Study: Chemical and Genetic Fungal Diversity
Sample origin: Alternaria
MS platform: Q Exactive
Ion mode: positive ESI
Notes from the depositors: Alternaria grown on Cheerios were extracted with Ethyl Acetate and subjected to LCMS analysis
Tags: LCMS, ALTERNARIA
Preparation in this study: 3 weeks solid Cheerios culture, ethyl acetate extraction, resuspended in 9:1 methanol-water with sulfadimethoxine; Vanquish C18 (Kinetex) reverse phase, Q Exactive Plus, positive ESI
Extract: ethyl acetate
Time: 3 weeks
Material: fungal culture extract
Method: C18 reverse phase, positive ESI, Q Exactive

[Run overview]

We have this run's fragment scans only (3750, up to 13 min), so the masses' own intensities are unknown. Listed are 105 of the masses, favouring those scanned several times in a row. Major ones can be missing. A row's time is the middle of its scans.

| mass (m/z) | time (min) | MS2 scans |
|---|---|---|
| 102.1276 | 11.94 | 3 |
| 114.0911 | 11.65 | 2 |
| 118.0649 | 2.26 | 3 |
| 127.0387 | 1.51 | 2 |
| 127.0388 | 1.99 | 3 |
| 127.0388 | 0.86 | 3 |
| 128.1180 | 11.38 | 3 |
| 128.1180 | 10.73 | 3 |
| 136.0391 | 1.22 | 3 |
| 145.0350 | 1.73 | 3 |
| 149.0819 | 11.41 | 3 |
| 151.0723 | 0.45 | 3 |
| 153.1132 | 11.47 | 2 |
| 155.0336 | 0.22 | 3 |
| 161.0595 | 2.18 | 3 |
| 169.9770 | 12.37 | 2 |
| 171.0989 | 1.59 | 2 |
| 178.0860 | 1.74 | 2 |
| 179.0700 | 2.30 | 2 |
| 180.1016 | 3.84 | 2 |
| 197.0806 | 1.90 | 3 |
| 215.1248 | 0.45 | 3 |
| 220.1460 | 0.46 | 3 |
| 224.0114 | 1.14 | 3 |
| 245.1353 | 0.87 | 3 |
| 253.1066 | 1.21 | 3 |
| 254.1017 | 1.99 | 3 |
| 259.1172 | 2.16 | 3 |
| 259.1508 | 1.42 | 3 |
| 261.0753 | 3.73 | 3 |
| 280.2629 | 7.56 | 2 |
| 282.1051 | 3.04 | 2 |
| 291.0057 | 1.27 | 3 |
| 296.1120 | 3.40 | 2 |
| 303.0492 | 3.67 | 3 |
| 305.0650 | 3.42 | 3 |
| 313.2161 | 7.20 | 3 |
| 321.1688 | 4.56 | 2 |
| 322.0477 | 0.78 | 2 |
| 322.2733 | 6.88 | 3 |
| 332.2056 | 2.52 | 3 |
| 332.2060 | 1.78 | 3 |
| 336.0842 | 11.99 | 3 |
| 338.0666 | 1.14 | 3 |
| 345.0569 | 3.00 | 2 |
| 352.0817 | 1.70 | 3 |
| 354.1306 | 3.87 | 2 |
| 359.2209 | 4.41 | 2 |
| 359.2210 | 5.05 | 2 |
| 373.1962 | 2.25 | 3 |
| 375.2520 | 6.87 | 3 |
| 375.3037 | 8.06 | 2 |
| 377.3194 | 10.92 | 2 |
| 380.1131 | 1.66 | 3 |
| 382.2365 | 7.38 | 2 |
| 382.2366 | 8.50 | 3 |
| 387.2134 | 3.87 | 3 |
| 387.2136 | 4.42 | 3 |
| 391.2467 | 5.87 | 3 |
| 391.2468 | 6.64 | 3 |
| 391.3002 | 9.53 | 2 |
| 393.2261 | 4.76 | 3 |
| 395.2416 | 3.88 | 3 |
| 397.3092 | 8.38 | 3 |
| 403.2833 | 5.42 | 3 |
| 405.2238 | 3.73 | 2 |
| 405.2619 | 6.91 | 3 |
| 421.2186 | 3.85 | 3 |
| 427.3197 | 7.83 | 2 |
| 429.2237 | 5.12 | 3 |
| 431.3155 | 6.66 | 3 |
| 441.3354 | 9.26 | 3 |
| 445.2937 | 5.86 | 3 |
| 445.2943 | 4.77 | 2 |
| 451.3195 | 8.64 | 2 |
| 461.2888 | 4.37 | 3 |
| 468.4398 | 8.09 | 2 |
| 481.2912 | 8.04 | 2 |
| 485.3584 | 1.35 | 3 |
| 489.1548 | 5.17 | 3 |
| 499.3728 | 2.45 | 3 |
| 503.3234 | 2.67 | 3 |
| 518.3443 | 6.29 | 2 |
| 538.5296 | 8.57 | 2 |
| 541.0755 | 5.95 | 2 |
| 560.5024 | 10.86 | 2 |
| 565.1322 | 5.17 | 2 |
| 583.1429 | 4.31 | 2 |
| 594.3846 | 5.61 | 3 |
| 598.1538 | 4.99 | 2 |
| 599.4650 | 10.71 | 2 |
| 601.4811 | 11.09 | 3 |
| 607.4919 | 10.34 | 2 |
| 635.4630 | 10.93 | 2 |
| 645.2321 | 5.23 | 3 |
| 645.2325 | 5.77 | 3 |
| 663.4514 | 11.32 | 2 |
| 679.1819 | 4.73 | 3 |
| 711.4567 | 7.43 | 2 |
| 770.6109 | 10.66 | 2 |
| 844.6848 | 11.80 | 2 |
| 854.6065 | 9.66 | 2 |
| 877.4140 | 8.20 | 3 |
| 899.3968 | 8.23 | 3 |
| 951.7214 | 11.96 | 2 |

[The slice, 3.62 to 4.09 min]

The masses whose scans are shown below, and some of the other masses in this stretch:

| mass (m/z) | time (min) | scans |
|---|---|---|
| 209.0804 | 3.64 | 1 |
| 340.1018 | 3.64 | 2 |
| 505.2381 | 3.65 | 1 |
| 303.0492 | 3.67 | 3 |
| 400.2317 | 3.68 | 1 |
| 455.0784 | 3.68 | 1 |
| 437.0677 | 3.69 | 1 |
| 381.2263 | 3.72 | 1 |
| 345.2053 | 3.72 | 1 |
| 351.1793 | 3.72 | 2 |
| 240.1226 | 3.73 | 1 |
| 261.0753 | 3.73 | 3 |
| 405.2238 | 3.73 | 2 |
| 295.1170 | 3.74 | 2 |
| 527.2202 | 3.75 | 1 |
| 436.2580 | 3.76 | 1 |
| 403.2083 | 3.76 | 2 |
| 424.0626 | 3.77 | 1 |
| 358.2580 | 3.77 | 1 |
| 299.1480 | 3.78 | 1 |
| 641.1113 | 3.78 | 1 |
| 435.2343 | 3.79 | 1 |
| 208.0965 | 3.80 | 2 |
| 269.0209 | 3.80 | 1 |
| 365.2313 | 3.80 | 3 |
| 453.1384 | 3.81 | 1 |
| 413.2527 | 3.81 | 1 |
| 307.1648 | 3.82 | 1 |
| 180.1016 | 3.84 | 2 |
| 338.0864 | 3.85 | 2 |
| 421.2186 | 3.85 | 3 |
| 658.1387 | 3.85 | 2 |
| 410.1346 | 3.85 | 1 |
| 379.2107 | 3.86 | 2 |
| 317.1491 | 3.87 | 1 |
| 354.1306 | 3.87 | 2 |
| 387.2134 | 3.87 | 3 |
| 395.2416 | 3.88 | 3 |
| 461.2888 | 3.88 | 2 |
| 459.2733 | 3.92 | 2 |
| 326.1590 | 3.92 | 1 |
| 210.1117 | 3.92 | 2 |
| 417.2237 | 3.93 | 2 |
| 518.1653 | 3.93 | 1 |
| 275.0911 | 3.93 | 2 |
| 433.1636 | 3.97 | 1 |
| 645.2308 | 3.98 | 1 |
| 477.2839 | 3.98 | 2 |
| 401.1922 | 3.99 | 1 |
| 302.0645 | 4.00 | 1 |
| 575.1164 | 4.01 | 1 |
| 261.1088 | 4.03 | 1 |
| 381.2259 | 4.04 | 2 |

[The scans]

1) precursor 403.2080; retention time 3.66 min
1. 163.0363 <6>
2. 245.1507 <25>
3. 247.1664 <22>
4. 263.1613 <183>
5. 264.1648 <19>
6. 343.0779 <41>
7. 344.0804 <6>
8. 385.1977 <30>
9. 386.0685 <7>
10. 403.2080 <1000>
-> Likely formula C21H32O6 ([M+Na]+, ion C21H32NaO6+).
Fragment ions: 403.2080: C21H32NaO6+ precursor; 385.1977: C21H30NaO5+ loss of H2O; 263.1613: C14H24NaO3+ loss of C7H8O3; 247.1664: C14H24NaO2+ loss of C7H8O4; 245.1507: C14H22NaO2+ loss of C7H10O4

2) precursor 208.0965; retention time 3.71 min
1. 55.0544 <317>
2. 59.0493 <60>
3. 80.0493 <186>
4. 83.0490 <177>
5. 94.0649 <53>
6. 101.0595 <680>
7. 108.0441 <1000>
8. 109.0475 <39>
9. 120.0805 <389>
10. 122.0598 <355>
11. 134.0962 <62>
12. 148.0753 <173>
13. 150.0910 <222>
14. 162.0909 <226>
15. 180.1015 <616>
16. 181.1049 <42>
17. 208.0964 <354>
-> The ion is C11H14NO3+.
Fragment ions: 208.0964: C11H14NO3+ precursor; 180.1015: C10H14NO2+ loss of CO; 162.0909: C10H12NO+ loss of CH2O2; 150.0910: C9H12NO+ loss of C2H2O2; 148.0753: C9H10NO+ loss of C2H4O2; 134.0962: C9H12N+ loss of C2H2O3; 122.0598: C7H8NO+ loss of C4H6O2; 120.0805: C8H10N+ loss of C3H4O3; 108.0441: C6H6NO+ loss of C5H8O2; 101.0595: C5H9O2+ loss of C6H5NO; 94.0649: C6H8N+ loss of C5H6O3; 83.0490: C5H7O+ loss of C6H7NO2; 80.0493: C5H6N+ loss of C6H8O3; 59.0493: C3H7O+ loss of C8H7NO2; 55.0544: C4H7+ loss of C7H7NO3

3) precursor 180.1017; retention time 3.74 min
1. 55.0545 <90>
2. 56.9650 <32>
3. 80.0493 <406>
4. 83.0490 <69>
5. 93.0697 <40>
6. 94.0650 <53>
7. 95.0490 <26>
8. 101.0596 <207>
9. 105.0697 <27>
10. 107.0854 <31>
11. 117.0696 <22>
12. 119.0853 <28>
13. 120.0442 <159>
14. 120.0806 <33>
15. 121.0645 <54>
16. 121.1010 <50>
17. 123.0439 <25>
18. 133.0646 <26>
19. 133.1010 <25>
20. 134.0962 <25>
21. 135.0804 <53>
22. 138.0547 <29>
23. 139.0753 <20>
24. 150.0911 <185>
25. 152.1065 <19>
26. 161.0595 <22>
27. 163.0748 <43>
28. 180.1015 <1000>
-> The ion is C10H14NO2+.
Fragment ions: 180.1015: C10H14NO2+ precursor; 163.0748: C10H11O2+ loss of NH3; 152.1065: C9H14NO+ loss of CO; 150.0911: C9H12NO+ loss of CH2O; 139.0753: C8H11O2+ loss of C2H3N; 138.0547: C7H8NO2+ loss of C3H6; 135.0804: C9H11O+ loss of CH3NO; 134.0962: C9H12N+ loss of CH2O2; 133.0646: C9H9O+ loss of CH5NO; 123.0439: C7H7O2+ loss of C3H7N; 121.0645: C8H9O+ loss of C2H5NO; 120.0806: C8H10N+ loss of C2H4O2; 120.0442: C7H6NO+ loss of C3H8O; 119.0853: C9H11+ loss of CH3NO2; 117.0696: C9H9+ loss of CH5NO2; 107.0854: C8H11+ loss of C2H3NO2; 105.0697: C8H9+ loss of C2H5NO2; 101.0596: C5H9O2+ loss of C5H5N; 95.0490: C6H7O+ loss of C4H7NO; 94.0650: C6H8N+ loss of C4H6O2; 93.0697: C7H9+ loss of C3H5NO2; 83.0490: C5H7O+ loss of C5H7NO; 80.0493: C5H6N+ loss of C5H8O2; 55.0545: C4H7+ loss of C6H7NO2

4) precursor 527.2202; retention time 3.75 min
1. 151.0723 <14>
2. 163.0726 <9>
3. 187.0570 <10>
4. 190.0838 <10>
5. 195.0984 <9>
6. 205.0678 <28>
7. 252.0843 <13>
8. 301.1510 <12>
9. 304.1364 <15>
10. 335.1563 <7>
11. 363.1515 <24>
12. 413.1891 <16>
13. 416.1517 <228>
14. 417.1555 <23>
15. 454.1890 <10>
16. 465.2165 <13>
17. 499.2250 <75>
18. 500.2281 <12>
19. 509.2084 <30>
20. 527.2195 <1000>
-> Ion formula probably C22H36N2NaO11+.
Fragment ions: 527.2195: C22H36N2NaO11+ precursor; 509.2084: C22H34N2NaO10+ loss of H2O; 499.2250: C21H36N2NaO10+ loss of CO; 416.1517: C16H27NNaO10+ loss of C6H9NO; 413.1891: C17H30N2NaO8+ loss of C5H6O3; 363.1515: C16H24N2NaO6+ loss of C6H12O5; 304.1364: C11H23NNaO7+; 301.1510: C15H22N2NaO3+; 252.0843: C10H15NNaO5+; 205.0678: C6H14NaO6+; 190.0838: C9H13NNaO2+; 187.0570: C6H12NaO5+; 151.0723: C7H12NaO2+

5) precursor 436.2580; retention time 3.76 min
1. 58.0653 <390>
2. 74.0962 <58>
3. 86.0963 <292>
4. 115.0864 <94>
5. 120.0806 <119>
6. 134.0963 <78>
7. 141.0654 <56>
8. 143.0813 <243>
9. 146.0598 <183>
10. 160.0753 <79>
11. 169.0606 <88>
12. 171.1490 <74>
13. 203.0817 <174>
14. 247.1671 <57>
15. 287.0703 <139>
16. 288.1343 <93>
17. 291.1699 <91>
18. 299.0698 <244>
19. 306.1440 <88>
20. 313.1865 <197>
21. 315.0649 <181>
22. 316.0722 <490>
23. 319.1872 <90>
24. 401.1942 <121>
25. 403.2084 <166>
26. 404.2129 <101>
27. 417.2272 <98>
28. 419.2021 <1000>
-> Fragments with one fitting formula: 171.1490 C9H19N2O+, 169.0606 C7H9N2O3+, 143.0813 C6H11N2O2+, 141.0654 C6H9N2O2+, 134.0963 C9H12N+, 120.0806 C8H10N+, 115.0864 C5H11N2O+, 86.0963 C5H12N+, 74.0962 C4H12N+, 58.0653 C3H8N+. No confident formula. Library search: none.

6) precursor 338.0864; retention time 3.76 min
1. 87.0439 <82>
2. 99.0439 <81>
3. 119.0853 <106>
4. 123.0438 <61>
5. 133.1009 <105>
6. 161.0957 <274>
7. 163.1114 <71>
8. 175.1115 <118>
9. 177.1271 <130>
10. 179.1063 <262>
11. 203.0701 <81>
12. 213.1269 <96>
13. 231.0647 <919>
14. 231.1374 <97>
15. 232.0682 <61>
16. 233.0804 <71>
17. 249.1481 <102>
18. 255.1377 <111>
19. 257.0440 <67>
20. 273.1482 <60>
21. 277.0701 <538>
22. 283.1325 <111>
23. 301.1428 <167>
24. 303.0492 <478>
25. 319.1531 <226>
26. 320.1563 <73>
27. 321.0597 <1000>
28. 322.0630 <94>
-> [M+NH4]+ of C15H12O8; a weak lead is alternarian acid, COc1cc(O)c(C(=O)O)c(-c2c(C)cc(C(=O)O)oc2=O)c1 or something close to it.
Fragment ions: 321.0597: C15H13O8+ loss of NH3; 303.0492: C15H11O7+ loss of H2O + NH3; 277.0701: C14H13O6+ loss of CH3NO2; 257.0440: C14H9O5+; 233.0804: C13H13O4+ loss of C2H3NO4; 231.0647: C13H11O4+ loss of C2H5NO4; 203.0701: C12H11O3+ loss of C3H5NO5; 175.1115: C12H15O+ loss of C3HNO7; 161.0957: C11H13O+ loss of C4H3NO7; 133.1009: C10H13+; 123.0438: C7H7O2+; 119.0853: C9H11+; 99.0439: C5H7O2+; 87.0439: C4H7O2+
Possible structures for C15H12O8 [M+NH4]+ (probability): alternarian acid, COc1cc(O)c(C(=O)O)c(-c2c(C)cc(C(=O)O)oc2=O)c1, p=0.20; COc1cc(O)cc(-c2c(C)cc(C(=O)O)oc2=O)c1C(=O)O, p=0.06; COc1cc(O)c(C(=O)O)c(-c2c(C)cc(=O)oc2C(=O)O)c1, p=0.04; other, p=0.70

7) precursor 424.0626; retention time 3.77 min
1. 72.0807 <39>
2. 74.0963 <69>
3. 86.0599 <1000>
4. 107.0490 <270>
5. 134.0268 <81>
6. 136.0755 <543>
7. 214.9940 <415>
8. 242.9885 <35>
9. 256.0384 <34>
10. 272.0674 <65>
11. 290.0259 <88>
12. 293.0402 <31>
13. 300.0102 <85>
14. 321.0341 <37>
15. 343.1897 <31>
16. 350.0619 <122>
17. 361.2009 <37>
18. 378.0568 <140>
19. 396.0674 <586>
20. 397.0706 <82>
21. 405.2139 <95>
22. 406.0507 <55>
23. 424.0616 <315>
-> Likely formula C17H17N3O6S2 ([M+H]+, ion C17H18N3O6S2+).
Fragment ions: 424.0616: C17H18N3O6S2+ precursor; 406.0507: C17H16N3O5S2+ loss of H2O; 396.0674: C16H18N3O5S2+ loss of CO; 378.0568: C16H16N3O4S2+ loss of CH2O2; 350.0619: C15H16N3O3S2+ loss of C2H2O3; 300.0102: C10H10N3O4S2+ loss of C7H8O2; 290.0259: C9H12N3O4S2+ loss of C8H6O2; 136.0755: C8H10NO+; 134.0268: C4H8NO2S+; 107.0490: C7H7O+; 86.0599: C4H8NO+

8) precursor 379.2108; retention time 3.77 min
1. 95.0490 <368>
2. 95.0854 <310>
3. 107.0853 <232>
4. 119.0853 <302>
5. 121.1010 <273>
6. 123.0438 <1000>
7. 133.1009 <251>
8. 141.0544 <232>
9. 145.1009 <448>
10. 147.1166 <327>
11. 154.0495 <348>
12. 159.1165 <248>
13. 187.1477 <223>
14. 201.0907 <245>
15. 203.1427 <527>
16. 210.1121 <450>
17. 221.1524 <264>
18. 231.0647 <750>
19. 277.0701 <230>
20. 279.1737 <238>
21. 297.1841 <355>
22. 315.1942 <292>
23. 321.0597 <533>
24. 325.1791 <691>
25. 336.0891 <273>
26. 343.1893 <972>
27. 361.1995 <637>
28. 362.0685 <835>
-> Likely formula C21H30O6 ([M+H]+, ion C21H31O6+).
Fragment ions: 361.1995: C21H29O5+ loss of H2O; 343.1893: C21H27O4+ loss of 2 H2O; 325.1791: C21H25O3+ loss of 3 H2O; 315.1942: C20H27O3+ loss of CH2O2 + H2O; 297.1841: C20H25O2+; 279.1737: C20H23O+; 221.1524: C14H21O2+ loss of C7H10O4; 203.1427: C14H19O+ loss of C7H12O5; 201.0907: C13H13O2+ loss of C8H18O4; 187.1477: C14H19+ loss of C7H12O6; 159.1165: C12H15+; 147.1166: C11H15+; 145.1009: C11H13+; 141.0544: C7H9O3+; 133.1009: C10H13+; 123.0438: C7H7O2+; 119.0853: C9H11+; 107.0853: C8H11+; 95.0854: C7H11+; 95.0490: C6H7O+

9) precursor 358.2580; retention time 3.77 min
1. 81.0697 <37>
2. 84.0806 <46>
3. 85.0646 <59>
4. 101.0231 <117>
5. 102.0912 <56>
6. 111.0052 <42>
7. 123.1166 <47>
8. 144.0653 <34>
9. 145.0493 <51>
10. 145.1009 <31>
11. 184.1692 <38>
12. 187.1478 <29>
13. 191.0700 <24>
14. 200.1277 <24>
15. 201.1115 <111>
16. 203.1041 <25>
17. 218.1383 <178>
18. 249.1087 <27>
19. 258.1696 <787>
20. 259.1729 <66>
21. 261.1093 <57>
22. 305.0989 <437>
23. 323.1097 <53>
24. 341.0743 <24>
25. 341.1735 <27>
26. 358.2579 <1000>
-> Ion formula probably C19H36NO5+.
Fragment ions: 358.2579: C19H36NO5+ precursor; 258.1696: C13H24NO4+ loss of C6H12O; 218.1383: C10H20NO4+ loss of C9H16O; 201.1115: C10H17O4+ loss of C9H19NO; 184.1692: C11H22NO+ loss of C8H14O4; 145.0493: C6H9O4+; 144.0653: C6H10NO3+; 123.1166: C9H15+; 102.0912: C5H12NO+; 101.0231: C4H5O3+; 85.0646: C5H9O+; 84.0806: C5H10N+; 81.0697: C6H9+
Possible structures for C19H35NO5 [M+H]+ (probability): CCC(CC)(C(=O)OC)C(=O)OCCN1C(C)(C)CC(O)CC1(C)C, p=0.11; CCCCOC(=O)CCC(=O)OCCN1C(C)(C)CC(O)CC1(C)C (in silico), p=0.08; other, p=0.81

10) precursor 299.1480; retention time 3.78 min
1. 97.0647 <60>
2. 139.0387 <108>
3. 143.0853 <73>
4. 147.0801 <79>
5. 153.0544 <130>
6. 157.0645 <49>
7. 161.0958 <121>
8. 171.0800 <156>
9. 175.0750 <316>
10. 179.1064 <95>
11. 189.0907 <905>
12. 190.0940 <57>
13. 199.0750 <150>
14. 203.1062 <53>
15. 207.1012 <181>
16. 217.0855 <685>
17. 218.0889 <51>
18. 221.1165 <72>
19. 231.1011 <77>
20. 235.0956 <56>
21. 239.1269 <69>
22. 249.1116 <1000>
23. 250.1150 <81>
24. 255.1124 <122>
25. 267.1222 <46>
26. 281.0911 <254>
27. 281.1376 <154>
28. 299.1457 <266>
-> Ion formula probably C15H23O6+. This ion alone may not settle the call.
Fragment ions: 299.1457: C15H23O6+ precursor; 281.1376: C15H21O5+ loss of H2O; 267.1222: C14H19O5+ loss of CH4O; 249.1116: C14H17O4+; 239.1269: C13H19O4+ loss of C2H4O2; 235.0956: C13H15O4+; 231.1011: C14H15O3+; 221.1165: C13H17O3+ loss of C2H6O3; 217.0855: C13H13O3+; 207.1012: C12H15O3+ loss of C3H8O3; 203.1062: C13H15O2+; 199.0750: C13H11O2+; 189.0907: C12H13O2+; 179.1064: C11H15O2+ loss of C4H8O4; 171.0800: C12H11O+; 161.0958: C11H13O+ loss of C4H10O5; 157.0645: C11H9O+; 153.0544: C8H9O3+ loss of C7H14O3; 147.0801: C10H11O+ loss of C5H12O5; 143.0853: C11H11+; 139.0387: C7H7O3+ loss of C8H16O3; 97.0647: C6H9O+

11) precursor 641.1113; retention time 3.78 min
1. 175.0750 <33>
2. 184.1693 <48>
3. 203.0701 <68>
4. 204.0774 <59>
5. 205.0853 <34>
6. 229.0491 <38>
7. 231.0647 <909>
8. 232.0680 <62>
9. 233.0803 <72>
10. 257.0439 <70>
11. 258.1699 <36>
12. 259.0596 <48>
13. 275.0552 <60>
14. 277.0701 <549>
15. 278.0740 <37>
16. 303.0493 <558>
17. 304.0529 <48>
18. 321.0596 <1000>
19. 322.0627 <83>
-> Elutes with scan 6, and the two masses fit one molecule, C15H12O8, as [M+NH4]+ there and [2M+H]+ here. So this ion is probably C30H25O16+.
Fragment ions: 321.0596: C15H13O8+; 303.0493: C15H11O7+; 277.0701: C14H13O6+; 275.0552: C14H11O6+; 259.0596: C14H11O5+; 257.0439: C14H9O5+; 233.0803: C13H13O4+; 231.0647: C13H11O4+; 203.0701: C12H11O3+

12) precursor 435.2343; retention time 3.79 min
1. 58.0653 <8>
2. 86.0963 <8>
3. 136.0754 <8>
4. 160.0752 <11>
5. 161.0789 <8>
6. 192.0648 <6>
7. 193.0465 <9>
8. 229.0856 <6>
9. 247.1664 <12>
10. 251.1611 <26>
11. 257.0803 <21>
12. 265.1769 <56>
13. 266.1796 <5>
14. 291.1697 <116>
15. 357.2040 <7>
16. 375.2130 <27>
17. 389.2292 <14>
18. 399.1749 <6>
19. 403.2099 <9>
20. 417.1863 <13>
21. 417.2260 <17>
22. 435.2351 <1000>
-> Ion formula probably C22H36NaO7+. This scan alone may not settle the call.

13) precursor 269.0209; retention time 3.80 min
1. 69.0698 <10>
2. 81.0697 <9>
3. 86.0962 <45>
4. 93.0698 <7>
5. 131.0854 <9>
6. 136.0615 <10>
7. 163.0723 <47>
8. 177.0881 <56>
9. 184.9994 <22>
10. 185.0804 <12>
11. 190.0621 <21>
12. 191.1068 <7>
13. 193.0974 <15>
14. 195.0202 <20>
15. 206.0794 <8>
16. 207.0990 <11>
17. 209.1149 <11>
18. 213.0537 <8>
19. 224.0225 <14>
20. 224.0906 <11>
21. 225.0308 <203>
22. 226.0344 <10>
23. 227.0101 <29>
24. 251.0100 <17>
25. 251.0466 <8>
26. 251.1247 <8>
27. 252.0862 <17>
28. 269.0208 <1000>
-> Precursor loses C2H2O to 227.0101, CO2 to 225.0308. No confident formula. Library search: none.

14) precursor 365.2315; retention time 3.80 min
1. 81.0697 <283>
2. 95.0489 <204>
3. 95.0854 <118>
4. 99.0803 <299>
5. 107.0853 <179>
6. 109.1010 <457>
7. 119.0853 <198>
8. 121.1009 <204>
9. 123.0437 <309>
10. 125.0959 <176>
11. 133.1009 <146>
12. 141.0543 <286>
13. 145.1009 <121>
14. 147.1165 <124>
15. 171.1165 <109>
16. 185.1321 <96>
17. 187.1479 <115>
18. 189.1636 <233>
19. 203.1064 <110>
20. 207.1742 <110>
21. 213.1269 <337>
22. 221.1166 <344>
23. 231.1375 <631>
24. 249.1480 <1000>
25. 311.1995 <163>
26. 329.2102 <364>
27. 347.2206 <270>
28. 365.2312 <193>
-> The ion is C21H33O5+. Class: Prenol lipids.
Fragment ions: 365.2312: C21H33O5+ precursor; 347.2206: C21H31O4+ loss of H2O; 329.2102: C21H29O3+ loss of 2 H2O; 311.1995: C21H27O2+ loss of 3 H2O; 249.1480: C15H21O3+ loss of C6H12O2; 231.1375: C15H19O2+ loss of C6H14O3; 221.1166: C13H17O3+ loss of C8H16O2; 207.1742: C14H23O+ loss of C7H10O4; 203.1064: C13H15O2+ loss of C8H18O3; 189.1636: C14H21+ loss of C7H12O5; 187.1479: C14H19+ loss of C7H14O5; 185.1321: C14H17+ loss of C7H16O5; 171.1165: C13H15+ loss of C8H18O5; 147.1165: C11H15+; 145.1009: C11H13+; 141.0543: C7H9O3+; 133.1009: C10H13+; 125.0959: C8H13O+; 123.0437: C7H7O2+; 119.0853: C9H11+; 109.1010: C8H13+; 107.0853: C8H11+; 99.0803: C6H11O+; 95.0854: C7H11+; 95.0489: C6H7O+; 81.0697: C6H9+

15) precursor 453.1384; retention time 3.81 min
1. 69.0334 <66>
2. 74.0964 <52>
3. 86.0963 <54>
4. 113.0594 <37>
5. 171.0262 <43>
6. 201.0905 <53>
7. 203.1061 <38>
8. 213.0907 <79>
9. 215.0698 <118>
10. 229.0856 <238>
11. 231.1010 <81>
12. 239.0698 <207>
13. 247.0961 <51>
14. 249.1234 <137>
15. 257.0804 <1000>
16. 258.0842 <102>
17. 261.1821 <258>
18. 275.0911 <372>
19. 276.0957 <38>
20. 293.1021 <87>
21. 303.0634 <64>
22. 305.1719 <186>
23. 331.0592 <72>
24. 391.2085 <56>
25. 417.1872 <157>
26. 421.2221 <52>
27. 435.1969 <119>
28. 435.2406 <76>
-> The ion is C21H25O11+.
Fragment ions: 293.1021: C15H17O6+ loss of C6H8O5; 275.0911: C15H15O5+ loss of C6H10O6; 257.0804: C15H13O4+ loss of C6H12O7; 247.0961: C14H15O4+; 239.0698: C15H11O3+; 231.1010: C14H15O3+; 229.0856: C14H13O3+; 215.0698: C13H11O3+; 213.0907: C14H13O2+; 201.0905: C13H13O2+; 69.0334: C4H5O+

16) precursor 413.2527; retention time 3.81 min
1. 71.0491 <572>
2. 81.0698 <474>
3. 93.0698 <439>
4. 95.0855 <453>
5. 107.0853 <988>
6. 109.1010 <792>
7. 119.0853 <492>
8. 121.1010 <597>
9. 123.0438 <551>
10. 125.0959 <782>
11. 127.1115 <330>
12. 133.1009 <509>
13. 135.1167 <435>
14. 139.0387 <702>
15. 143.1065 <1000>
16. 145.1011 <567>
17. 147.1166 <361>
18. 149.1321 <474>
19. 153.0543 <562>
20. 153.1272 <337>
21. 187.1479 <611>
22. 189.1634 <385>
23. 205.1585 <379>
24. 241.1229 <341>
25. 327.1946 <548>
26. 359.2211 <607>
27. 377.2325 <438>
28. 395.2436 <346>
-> The ion is C22H37O7+.
Fragment ions: 377.2325: C22H33O5+ loss of 2 H2O; 359.2211: C22H31O4+ loss of 3 H2O; 327.1946: C21H27O3+; 205.1585: C14H21O+; 189.1634: C14H21+; 187.1479: C14H19+; 153.1272: C10H17O+; 153.0543: C8H9O3+; 149.1321: C11H17+; 147.1166: C11H15+; 145.1011: C11H13+; 143.1065: C8H15O2+; 139.0387: C7H7O3+; 135.1167: C10H15+; 133.1009: C10H13+; 127.1115: C8H15O+; 125.0959: C8H13O+; 123.0438: C7H7O2+; 119.0853: C9H11+; 109.1010: C8H13+; 107.0853: C8H11+; 95.0855: C7H11+; 93.0698: C7H9+; 81.0698: C6H9+; 71.0491: C4H7O+

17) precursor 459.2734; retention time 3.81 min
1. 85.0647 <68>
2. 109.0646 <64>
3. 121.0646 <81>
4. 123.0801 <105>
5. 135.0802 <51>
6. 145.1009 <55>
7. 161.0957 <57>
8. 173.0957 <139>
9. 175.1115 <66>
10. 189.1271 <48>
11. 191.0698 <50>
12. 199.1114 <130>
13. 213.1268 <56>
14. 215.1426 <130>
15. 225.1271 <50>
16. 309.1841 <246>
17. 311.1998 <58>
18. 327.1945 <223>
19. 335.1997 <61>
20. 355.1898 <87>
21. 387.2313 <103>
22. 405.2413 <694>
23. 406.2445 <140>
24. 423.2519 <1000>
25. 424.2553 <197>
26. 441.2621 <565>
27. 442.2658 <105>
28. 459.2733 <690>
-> The ion is C27H39O6+. Class: Steroids and steroid derivatives.
Fragment ions: 459.2733: C27H39O6+ precursor; 441.2621: C27H37O5+ loss of H2O; 423.2519: C27H35O4+ loss of 2 H2O; 405.2413: C27H33O3+ loss of 3 H2O; 387.2313: C27H31O2+; 355.1898: C22H27O4+ loss of C5H12O2; 327.1945: C21H27O3+ loss of C6H12O3; 311.1998: C21H27O2+ loss of C6H12O4; 309.1841: C21H25O2+ loss of C6H14O4; 225.1271: C16H17O+; 215.1426: C15H19O+; 213.1268: C15H17O+; 199.1114: C14H15O+; 191.0698: C11H11O3+; 189.1271: C13H17O+; 175.1115: C12H15O+; 173.0957: C12H13O+; 161.0957: C11H13O+; 145.1009: C11H13+; 135.0802: C9H11O+; 123.0801: C8H11O+; 121.0646: C8H9O+; 109.0646: C7H9O+; 85.0647: C5H9O+

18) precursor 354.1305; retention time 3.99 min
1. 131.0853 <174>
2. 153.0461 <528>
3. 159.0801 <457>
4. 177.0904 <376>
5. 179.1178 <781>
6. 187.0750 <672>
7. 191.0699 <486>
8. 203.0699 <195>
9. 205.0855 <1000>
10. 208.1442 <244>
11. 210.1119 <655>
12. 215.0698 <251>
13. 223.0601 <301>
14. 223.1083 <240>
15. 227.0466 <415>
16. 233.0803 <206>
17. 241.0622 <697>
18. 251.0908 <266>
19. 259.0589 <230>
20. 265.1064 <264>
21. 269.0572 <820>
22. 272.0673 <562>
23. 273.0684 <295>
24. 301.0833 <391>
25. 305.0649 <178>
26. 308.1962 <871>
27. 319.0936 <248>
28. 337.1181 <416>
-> Likely calcium adduct ion: CaC11H26N2O8+.

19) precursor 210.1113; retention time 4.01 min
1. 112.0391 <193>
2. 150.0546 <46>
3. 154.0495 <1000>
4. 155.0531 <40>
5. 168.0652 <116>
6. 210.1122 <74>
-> Likely formula C11H15NO3 ([M+H]+, ion C11H16NO3+).
Fragment ions: 210.1122: C11H16NO3+ precursor; 168.0652: C8H10NO3+ loss of C3H6; 154.0495: C7H8NO3+ loss of C4H8; 150.0546: C8H8NO2+ loss of C3H8O; 112.0391: C5H6NO2+ loss of C6H10O

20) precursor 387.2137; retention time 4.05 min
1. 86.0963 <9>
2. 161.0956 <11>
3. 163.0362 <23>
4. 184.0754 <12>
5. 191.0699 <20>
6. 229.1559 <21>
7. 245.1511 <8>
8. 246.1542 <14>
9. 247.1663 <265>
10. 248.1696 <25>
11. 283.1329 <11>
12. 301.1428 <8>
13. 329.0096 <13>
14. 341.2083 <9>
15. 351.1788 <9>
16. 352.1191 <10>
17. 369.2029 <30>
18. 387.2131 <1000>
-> Likely formula C21H32O5 ([M+Na]+, ion C21H32NaO5+).
Fragment ions: 387.2131: C21H32NaO5+ precursor; 369.2029: C21H30NaO4+ loss of H2O; 247.1663: C14H24NaO2+ loss of C7H8O3; 229.1559: C14H22NaO+ loss of C7H10O4; 191.0699: C11H11O3+ loss of C10H21NaO2; 163.0362: C7H8NaO3+; 161.0956: C11H13O+
Possible structures for C21H32O5 [M+Na]+ (probability): BCA 2, CC(=CCCC(C)C1=CCC(C)(O)C1CC1=C(O)C(O)CCC1=O)CO, p=0.08; Talarolutin B, CC1CC(=O)C2=C(O1)OC1(C)CCC3C(C)(C)C(O)CC(O)C3(C)C1C2, p=0.07; Tricycloalternarene 6a, CC(CCC(O)C(C)(C)O)C1=CCC2(C)OC3=C(CC12)C(=O)CCC3O, p=0.04; other, p=0.81

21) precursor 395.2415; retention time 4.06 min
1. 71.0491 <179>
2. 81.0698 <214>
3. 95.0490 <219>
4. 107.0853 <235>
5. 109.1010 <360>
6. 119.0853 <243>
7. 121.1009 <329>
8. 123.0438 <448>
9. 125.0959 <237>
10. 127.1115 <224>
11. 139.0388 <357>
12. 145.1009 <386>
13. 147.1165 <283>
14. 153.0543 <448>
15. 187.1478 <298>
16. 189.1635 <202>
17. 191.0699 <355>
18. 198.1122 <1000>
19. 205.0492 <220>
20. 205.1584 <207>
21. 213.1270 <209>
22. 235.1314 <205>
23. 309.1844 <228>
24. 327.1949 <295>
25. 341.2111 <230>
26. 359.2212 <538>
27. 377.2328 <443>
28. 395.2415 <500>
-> Likely formula C22H34O6 ([M+H]+, ion C22H35O6+). Class: Prenol lipids.
Fragment ions: 395.2415: C22H35O6+ precursor; 377.2328: C22H33O5+ loss of H2O; 359.2212: C22H31O4+ loss of 2 H2O; 341.2111: C22H29O3+ loss of 3 H2O; 327.1949: C21H27O3+; 309.1844: C21H25O2+; 235.1314: C14H19O3+ loss of C8H16O3; 213.1270: C15H17O+; 205.1584: C14H21O+ loss of C8H14O5; 205.0492: C11H9O4+; 191.0699: C11H11O3+; 189.1635: C14H21+; 187.1478: C14H19+; 153.0543: C8H9O3+; 147.1165: C11H15+; 145.1009: C11H13+; 139.0388: C7H7O3+; 127.1115: C8H15O+; 125.0959: C8H13O+; 123.0438: C7H7O2+; 119.0853: C9H11+; 109.1010: C8H13+; 107.0853: C8H11+; 95.0490: C6H7O+; 81.0698: C6H9+; 71.0491: C4H7O+

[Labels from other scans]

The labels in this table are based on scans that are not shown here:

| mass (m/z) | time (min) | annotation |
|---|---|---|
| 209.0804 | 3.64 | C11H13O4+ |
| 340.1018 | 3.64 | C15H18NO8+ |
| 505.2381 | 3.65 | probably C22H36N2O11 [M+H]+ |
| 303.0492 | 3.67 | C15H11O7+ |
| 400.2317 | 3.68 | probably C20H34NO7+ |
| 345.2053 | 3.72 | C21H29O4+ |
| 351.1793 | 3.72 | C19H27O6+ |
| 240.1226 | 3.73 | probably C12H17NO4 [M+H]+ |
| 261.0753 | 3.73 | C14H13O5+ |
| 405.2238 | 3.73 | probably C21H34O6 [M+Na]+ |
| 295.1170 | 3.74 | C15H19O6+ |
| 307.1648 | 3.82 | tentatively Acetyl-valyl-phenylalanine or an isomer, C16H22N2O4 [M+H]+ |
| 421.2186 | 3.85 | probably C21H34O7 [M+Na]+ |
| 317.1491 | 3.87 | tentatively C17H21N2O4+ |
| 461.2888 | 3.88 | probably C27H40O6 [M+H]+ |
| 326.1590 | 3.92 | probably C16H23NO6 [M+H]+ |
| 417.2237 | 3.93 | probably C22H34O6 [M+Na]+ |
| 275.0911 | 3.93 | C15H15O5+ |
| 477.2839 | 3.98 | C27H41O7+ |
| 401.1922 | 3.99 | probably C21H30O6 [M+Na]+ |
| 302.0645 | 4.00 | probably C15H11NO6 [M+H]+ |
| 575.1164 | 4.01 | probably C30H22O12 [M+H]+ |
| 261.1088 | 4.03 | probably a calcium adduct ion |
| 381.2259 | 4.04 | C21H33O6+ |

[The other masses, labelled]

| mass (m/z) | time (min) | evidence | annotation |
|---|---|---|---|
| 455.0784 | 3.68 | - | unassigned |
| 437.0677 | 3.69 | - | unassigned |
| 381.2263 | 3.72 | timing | probably [M+H]+ of the molecule that gives 403.2083 (C21H32O6) |
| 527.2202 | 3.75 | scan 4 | tentatively C22H36N2NaO11+ |
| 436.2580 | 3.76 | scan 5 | unassigned |
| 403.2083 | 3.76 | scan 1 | probably C21H32O6 [M+Na]+ |
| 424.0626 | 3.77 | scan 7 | probably C17H17N3O6S2 [M+H]+ |
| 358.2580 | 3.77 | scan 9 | tentatively C19H36NO5+ |
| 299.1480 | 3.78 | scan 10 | tentatively C15H23O6+ |
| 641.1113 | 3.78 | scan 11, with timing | probably [2M+H]+ of the molecule that gives 338.0864 (tentatively alternarian acid or an isomer) |
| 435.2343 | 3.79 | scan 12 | tentatively C22H36NaO7+ |
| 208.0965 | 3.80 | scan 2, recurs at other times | C11H14NO3+ (perhaps background, or a peak's tail) |
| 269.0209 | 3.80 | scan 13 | unassigned |
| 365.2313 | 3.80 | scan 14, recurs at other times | C21H33O5+ (perhaps background, or a peak's tail) |
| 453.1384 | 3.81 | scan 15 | C21H25O11+ |
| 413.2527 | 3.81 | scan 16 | C22H37O7+ |
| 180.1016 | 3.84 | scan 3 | C10H14NO2+ |
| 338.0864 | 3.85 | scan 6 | tentatively alternarian acid or an isomer, C15H12O8 [M+NH4]+ |
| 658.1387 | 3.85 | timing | probably [2M+NH4]+ of the molecule that gives 338.0864 (tentatively alternarian acid or an isomer) |
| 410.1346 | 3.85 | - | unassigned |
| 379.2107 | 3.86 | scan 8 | probably C21H30O6 [M+H]+ |
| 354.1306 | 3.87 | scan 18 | probably a calcium adduct ion |
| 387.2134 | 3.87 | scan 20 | probably C21H32O5 [M+Na]+ |
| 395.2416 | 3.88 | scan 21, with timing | probably [M+H]+ of the molecule that gives 417.2237 (C22H34O6) |
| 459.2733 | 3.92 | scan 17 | C27H39O6+ |
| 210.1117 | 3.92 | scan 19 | probably C11H15NO3 [M+H]+ |
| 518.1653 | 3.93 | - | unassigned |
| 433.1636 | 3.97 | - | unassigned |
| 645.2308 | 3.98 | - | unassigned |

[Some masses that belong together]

- At 3.76 min, 2 masses probably come from one molecule, C21H32O6: 403.2083 [M+Na]+ and 381.2263 [M+H]+.
- At 3.85 min, 3 masses probably come from one molecule, tentatively alternarian acid or an isomer (C15H12O8): 338.0864 [M+NH4]+, 641.1113 [2M+H]+ and 658.1387 [2M+NH4]+.
- At 3.93 min, 2 masses probably come from one molecule, C22H34O6: 417.2237 [M+Na]+ and 395.2416 [M+H]+.